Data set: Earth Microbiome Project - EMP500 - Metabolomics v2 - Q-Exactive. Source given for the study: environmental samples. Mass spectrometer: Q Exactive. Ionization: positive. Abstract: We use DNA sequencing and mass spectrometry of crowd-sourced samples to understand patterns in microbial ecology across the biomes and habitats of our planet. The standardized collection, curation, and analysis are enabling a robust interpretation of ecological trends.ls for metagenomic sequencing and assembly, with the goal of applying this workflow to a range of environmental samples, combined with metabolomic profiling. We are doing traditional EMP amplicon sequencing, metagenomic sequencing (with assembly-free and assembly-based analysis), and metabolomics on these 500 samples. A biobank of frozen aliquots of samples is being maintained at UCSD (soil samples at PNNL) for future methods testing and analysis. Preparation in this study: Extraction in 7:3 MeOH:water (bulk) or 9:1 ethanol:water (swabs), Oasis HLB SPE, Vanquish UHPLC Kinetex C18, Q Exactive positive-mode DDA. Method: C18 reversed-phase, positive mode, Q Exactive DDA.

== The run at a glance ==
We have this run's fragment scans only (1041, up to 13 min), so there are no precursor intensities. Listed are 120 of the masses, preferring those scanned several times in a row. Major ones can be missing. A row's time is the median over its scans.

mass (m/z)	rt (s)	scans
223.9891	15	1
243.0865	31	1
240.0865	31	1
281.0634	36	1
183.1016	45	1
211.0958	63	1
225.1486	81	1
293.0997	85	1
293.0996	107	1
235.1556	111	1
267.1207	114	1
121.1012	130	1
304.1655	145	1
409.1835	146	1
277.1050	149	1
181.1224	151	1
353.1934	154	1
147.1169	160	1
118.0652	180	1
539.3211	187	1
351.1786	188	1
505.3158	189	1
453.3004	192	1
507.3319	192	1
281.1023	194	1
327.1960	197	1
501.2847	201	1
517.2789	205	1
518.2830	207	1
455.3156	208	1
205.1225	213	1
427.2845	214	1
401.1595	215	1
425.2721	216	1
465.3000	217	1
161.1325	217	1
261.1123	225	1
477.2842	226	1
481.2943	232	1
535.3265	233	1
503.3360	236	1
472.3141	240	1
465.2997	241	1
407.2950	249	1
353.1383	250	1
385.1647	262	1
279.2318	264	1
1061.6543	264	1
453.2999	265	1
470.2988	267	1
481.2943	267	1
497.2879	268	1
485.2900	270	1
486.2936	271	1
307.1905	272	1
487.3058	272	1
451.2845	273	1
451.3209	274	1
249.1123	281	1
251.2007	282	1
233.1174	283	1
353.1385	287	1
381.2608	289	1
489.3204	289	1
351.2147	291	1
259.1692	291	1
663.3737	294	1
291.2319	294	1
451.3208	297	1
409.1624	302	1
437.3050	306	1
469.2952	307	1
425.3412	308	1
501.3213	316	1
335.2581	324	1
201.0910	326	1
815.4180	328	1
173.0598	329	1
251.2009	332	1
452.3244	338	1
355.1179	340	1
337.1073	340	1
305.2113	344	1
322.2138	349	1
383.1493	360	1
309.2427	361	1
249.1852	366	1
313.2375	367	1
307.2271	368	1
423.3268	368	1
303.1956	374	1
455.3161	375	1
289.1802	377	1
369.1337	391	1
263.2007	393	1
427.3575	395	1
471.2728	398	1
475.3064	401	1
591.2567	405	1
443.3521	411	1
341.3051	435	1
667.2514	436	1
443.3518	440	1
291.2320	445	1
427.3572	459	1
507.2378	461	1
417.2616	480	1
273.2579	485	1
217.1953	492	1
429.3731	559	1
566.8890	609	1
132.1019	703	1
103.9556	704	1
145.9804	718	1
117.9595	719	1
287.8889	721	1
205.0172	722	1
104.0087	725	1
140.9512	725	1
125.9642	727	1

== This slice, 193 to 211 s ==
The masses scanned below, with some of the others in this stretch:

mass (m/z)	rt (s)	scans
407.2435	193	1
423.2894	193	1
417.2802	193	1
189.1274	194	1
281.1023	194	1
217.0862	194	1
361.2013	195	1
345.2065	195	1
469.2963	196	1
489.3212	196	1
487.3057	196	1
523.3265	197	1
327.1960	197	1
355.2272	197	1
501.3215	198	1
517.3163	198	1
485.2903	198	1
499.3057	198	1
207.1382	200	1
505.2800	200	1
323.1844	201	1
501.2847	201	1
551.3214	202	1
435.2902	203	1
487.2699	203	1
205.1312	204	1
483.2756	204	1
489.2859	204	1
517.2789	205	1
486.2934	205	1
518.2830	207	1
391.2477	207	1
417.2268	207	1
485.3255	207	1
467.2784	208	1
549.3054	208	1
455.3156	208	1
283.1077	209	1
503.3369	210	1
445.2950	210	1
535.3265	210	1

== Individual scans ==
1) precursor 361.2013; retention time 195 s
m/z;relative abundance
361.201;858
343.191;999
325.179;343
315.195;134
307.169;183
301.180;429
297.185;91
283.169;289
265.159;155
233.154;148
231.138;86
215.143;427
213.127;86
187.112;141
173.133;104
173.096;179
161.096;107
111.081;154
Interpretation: Assigned product ions: 343.191 C21H27O4+, 325.179 C21H25O3+, 301.180 C19H25O3+, 215.143 C15H19O+. The ion is C21H29O5+.

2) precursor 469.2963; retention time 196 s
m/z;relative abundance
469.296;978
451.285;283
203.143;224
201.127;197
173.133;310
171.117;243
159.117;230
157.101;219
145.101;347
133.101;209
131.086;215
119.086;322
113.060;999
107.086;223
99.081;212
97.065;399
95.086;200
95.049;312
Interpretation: Mass differences fit H2O to 451.285. Fragment formulas: 113.060 C6H9O2+, 97.065 C6H9O+. Best ion formula, uncertain: C29H41O5+.
Possible structures for C29H42O6 [M+H-H2O]+ (probability): CC(C)(O)C=CC(=O)C(O)C1CCC2(C)C3CC=C4C(CC(O)C(=O)C4(C)C)C3(C)C(=O)CC12C, p=11%; none of these, p=89%

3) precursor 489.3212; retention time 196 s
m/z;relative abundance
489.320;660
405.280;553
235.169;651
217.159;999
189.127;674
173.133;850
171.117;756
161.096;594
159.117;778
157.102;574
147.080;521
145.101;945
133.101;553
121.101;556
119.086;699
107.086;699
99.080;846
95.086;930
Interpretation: The ion is C29H45O6+. This ion alone may not settle the call.

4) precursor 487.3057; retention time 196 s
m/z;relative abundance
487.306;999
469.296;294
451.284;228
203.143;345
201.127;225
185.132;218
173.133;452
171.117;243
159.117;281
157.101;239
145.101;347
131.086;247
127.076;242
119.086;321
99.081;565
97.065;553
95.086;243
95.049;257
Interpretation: The ion is C29H43O6+.

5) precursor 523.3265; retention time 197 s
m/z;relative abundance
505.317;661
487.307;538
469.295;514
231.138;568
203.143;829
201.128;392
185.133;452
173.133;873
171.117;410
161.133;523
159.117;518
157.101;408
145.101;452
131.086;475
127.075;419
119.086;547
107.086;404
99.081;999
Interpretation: Assigned ions: 505.317 C29H45O7+, 487.307 C29H43O6+, 231.138 C15H19O2+, 203.143 C14H19O+, 119.086 C9H11+, 99.081 C6H11O+. Best ion formula, uncertain: C29H47O8+.

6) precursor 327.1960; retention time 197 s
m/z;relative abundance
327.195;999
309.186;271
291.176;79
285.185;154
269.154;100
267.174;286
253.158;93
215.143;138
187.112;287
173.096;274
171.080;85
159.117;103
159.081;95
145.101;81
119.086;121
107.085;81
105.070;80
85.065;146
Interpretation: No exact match. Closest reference: Corticosterone, CC12CCC(=O)C=C1CCC1C2C(O)CC2(C)C(C(=O)CO)CCC12 ([M+H-2H2O]+ 311.2006), shifted by +15.9949 (+O). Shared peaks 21, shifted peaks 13. Ion formula C21H27O3+. The link is tentative.

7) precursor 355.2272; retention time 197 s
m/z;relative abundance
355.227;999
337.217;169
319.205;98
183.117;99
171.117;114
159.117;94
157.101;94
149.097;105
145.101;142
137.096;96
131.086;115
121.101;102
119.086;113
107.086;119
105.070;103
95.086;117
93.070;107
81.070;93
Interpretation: Peaks explained: 337.217 C23H29O2+, 149.097 C10H13O+, 119.086 C9H11+, 107.086 C8H11+, 95.086 C7H11+, 93.070 C7H9+. The ion is C23H31O3+.

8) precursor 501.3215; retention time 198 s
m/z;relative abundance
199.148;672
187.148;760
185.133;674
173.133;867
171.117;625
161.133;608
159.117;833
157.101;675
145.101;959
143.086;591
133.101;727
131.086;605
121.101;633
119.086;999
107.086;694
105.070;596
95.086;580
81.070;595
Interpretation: Assigned ions: 187.148 C14H19+, 119.086 C9H11+, 107.086 C8H11+. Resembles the [M+H]+ spectrum of 11-Anhydro-16-oxoalisol A (CC(CC(O)C(O)C(C)(C)O)C1=C2C=CC3C4(C)CCC(=O)C(C)(C)C4CCC3(C)C2(C)CC1=O, m/z 487.3418); the precursor differs by +O -H2. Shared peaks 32, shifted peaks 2. Formula C30H44O6, [M+H]+. The formula is firmer than the structure.

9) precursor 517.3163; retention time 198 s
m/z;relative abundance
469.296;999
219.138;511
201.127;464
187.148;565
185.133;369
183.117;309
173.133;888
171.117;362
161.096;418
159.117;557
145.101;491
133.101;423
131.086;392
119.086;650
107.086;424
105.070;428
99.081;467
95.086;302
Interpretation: Fragment formulas: 469.296 C29H41O5+, 219.138 C14H19O2+, 201.127 C14H17O+, 187.148 C14H19+, 119.086 C9H11+, 99.081 C6H11O+. The ion is C30H45O7+.

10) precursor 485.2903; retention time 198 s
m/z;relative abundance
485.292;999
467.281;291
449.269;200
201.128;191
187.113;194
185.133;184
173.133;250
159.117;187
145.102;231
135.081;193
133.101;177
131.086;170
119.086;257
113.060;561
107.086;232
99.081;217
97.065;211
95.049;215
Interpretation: Mass differences fit 2 H2O to 449.269. Fragment formulas: 119.086 C9H11+, 113.060 C6H9O2+, 107.086 C8H11+, 99.081 C6H11O+. Best ion formula, uncertain: C29H41O6+.

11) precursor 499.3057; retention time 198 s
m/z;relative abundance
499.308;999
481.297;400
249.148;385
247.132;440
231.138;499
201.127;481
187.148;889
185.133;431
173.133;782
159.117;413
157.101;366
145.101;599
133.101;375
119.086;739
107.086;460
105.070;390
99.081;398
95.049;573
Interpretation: Assigned product ions: 231.138 C15H19O2+, 201.127 C14H17O+, 187.148 C14H19+, 119.086 C9H11+, 107.086 C8H11+, 95.049 C6H7O+. The ion is C30H43O6+.

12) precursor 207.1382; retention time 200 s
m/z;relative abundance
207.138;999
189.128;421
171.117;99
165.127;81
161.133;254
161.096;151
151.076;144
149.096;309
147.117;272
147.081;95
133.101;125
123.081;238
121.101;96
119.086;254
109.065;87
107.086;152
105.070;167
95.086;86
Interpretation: Fragments: 189.128 C13H17O+, 149.096 C10H13O+, 123.081 C8H11O+, 119.086 C9H11+. C13H19O2+; most likely C13H18O2 as [M+H]+. No structure assigned.
Possible structures for C13H18O2 [M+H]+ (probability): 4-Oxo-b-ionone, CC(=O)C=CC1=C(C)C(=O)CCC1(C)C, p=7%; CC1=CCC2(O1)C(C)=CC(=O)CC2(C)C, p=6%; 3,5,5-trimethyl-4-[(E)-3-oxobut-1-enyl]cyclohex-3-en-1-one, CC(=O)C=CC1=C(C)CC(=O)CC1(C)C, p=5%; none of these, p=82%

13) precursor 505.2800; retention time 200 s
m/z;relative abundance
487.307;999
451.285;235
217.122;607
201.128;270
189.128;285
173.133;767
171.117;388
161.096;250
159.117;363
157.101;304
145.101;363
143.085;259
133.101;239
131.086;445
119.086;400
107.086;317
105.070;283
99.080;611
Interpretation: Peaks explained: 217.122 C14H17O2+, 119.086 C9H11+, 107.086 C8H11+, 99.080 C6H11O+. Best ion formula, uncertain: C28H41O8+.

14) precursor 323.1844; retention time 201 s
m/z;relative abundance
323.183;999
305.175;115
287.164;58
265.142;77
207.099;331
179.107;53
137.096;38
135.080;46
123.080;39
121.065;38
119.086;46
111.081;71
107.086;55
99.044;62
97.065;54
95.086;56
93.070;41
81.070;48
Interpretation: Mass differences fit H2O to 305.175, 2 H2O to 287.164. Fragments with one fitting formula: 111.081 C7H11O+, 107.086 C8H11+, 99.044 C5H7O2+, 97.065 C6H9O+, 95.086 C7H11+.

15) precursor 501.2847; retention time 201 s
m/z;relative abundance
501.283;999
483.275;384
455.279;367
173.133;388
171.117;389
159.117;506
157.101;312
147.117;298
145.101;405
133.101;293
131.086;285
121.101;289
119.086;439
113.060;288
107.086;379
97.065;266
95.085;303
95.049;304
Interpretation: Fragment formulas: 483.275 C29H39O6+, 119.086 C9H11+, 107.086 C8H11+. Formula only (level 4): ion C29H41O7+; adduct uncertain.

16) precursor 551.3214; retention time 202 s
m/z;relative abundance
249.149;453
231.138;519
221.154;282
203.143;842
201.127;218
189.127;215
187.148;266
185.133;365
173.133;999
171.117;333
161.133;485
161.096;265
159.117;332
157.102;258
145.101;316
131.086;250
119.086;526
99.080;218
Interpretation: C30H47O9+; most likely C30H46O9 as [M+H]+. No structure assigned.

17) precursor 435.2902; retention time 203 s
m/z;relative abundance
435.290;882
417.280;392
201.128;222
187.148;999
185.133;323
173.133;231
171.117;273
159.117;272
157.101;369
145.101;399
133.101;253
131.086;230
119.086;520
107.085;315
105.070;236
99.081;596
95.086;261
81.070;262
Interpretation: Fragments: 417.280 C29H37O2+, 187.148 C14H19+, 119.086 C9H11+, 99.081 C6H11O+. Best ion formula, uncertain: C29H39O3+.

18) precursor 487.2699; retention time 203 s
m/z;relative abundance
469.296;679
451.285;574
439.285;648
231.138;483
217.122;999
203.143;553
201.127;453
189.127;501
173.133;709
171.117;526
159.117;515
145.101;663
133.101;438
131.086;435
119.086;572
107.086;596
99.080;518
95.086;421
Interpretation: Fragment formulas: 217.122 C14H17O2+, 119.086 C9H11+, 107.086 C8H11+. Best ion formula, uncertain: C28H39O7+.

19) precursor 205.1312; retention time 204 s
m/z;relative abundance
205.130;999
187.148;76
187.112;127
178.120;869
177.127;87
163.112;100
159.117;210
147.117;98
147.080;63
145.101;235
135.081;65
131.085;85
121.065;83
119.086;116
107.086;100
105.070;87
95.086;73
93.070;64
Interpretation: Mass differences fit HCN to 178.120. Best ion formula, uncertain: C10H18N2NaO+. A better scan would help confirm this.

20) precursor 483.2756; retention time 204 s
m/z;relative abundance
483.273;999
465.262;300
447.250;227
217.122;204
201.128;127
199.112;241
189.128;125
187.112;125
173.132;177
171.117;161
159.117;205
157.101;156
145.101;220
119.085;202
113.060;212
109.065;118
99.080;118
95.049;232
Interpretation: Fragments with one fitting formula: 119.085 C9H11+, 113.060 C6H9O2+, 109.065 C7H9O+, 99.080 C6H11O+, 95.049 C6H7O+.

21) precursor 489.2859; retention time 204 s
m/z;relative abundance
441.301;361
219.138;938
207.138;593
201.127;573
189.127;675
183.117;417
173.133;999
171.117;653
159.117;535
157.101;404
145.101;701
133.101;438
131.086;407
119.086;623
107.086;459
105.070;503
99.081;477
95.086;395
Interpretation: Best ion formula, uncertain: C28H41O7+. This ion alone may not settle the call.

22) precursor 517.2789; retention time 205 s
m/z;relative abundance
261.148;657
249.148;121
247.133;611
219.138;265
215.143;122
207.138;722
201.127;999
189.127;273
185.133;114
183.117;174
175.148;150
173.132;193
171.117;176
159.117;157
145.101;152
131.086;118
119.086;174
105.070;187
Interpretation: Fragments with one fitting formula: 119.086 C9H11+, 105.070 C8H9+. Ranked ion formulas (unconfirmed): C29H41O8+ 0.31.

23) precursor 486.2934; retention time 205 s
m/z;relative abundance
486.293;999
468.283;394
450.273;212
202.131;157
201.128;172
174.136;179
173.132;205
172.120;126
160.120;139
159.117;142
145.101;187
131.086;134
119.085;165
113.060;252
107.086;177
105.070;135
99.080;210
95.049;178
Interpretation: Mass differences fit H2O to 468.283, 2 H2O to 450.273. Fragments with one fitting formula: 119.085 C9H11+, 113.060 C6H9O2+, 107.086 C8H11+, 99.080 C6H11O+, 95.049 C6H7O+.

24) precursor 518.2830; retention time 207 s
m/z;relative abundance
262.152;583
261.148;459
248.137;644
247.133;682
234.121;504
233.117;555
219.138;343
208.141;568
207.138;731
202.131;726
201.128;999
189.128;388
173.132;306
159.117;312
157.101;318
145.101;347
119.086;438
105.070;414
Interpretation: Fragments with one fitting formula: 119.086 C9H11+, 105.070 C8H9+.

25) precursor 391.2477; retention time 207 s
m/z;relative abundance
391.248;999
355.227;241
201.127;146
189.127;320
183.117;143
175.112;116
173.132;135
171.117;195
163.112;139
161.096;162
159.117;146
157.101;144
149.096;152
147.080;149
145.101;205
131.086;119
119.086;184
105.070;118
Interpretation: Assigned product ions: 355.227 C23H31O3+, 189.127 C13H17O+, 161.096 C11H13O+, 119.086 C9H11+. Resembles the [M+H]+ spectrum of medrysone (CC(=O)C1CCC2C3CC(C)=C4CC(=O)CCC4(C)C3C(O)CC12C, m/z 345.2424); the precursor differs by +CH2O2. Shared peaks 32, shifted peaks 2. Likely C23H34O5, observed as [M+H]+. The link is tentative.

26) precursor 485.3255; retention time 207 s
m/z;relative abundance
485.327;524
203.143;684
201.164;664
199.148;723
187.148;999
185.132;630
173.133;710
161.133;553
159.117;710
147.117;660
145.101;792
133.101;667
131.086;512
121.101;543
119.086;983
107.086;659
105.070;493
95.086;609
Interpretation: Peaks explained: 203.143 C14H19O+, 201.164 C15H21+, 199.148 C15H19+, 187.148 C14H19+, 119.086 C9H11+, 107.086 C8H11+. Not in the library, but it fragments like ilexgeninA (CC1CCC2(C(=O)O)CCC3(C)C(=CCC4C5(C)CCC(O)C(C)(C(=O)O)C5CCC43C)C2C1(C)O) offset by -18.0106 = -H2O. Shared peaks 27, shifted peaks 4. That gives C30H45O5+. The scaffold is a hypothesis.

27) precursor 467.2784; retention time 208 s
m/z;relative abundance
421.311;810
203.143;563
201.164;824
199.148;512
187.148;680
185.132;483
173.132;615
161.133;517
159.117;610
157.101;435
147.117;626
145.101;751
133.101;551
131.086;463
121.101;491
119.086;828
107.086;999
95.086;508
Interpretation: Fragments: 201.164 C15H21+, 187.148 C14H19+, 119.086 C9H11+, 107.086 C8H11+. The ion is C29H39O5+.

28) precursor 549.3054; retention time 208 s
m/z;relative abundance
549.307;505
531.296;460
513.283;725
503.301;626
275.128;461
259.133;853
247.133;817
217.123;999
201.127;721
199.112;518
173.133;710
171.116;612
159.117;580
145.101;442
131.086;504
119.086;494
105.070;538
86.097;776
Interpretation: Mass differences fit 2 H2O to 513.283. Fragments with one fitting formula: 119.086 C9H11+, 105.070 C8H9+, 86.097 C5H12N+. Possible markers: 86.097 (leucine or isoleucine immonium).

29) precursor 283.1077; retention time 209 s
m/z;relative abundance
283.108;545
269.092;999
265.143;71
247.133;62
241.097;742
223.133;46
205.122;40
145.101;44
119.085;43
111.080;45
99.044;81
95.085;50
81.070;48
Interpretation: Mass differences fit C2H2O to 241.097. Fragment formulas: 269.092 C15H13N2O3+, 241.097 C14H13N2O2+, 99.044 C5H7O2+. C16H15N2O3+; most likely C16H14N2O3 as [M+H]+. No structure assigned.

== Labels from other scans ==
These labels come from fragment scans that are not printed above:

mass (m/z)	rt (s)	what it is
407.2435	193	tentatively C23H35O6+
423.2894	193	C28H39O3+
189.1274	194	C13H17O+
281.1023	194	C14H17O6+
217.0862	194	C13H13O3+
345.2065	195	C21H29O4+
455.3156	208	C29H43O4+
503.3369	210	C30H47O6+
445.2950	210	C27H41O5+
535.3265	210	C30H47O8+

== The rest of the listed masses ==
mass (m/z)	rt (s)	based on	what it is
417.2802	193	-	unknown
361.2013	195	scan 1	C21H29O5+
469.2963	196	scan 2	tentatively C29H41O5+
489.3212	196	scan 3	probably C29H45O6+
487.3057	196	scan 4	C29H43O6+
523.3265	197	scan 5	tentatively C29H47O8+
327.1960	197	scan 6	C21H27O3+
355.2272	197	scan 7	C23H31O3+
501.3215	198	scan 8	probably C30H44O6 [M+H]+
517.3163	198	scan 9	C30H45O7+
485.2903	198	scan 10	tentatively C29H41O6+
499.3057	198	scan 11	C30H43O6+
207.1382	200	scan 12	probably C13H18O2 [M+H]+
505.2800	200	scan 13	tentatively C28H41O8+
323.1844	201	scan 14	unknown
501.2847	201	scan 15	C29H41O7+
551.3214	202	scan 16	probably C30H46O9 [M+H]+
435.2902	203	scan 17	tentatively C29H39O3+
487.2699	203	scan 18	tentatively C28H39O7+
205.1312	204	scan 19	tentatively C10H18N2NaO+
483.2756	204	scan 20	unknown
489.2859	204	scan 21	tentatively C28H41O7+
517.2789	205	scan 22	unknown
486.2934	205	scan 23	unknown
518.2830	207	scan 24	unknown
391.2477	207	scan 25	probably C23H34O5 [M+H]+
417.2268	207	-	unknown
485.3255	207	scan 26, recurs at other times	C30H45O5+ (perhaps background, or a peak's tail)
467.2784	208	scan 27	C29H39O5+
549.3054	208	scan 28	unknown
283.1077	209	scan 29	probably C16H14N2O3 [M+H]+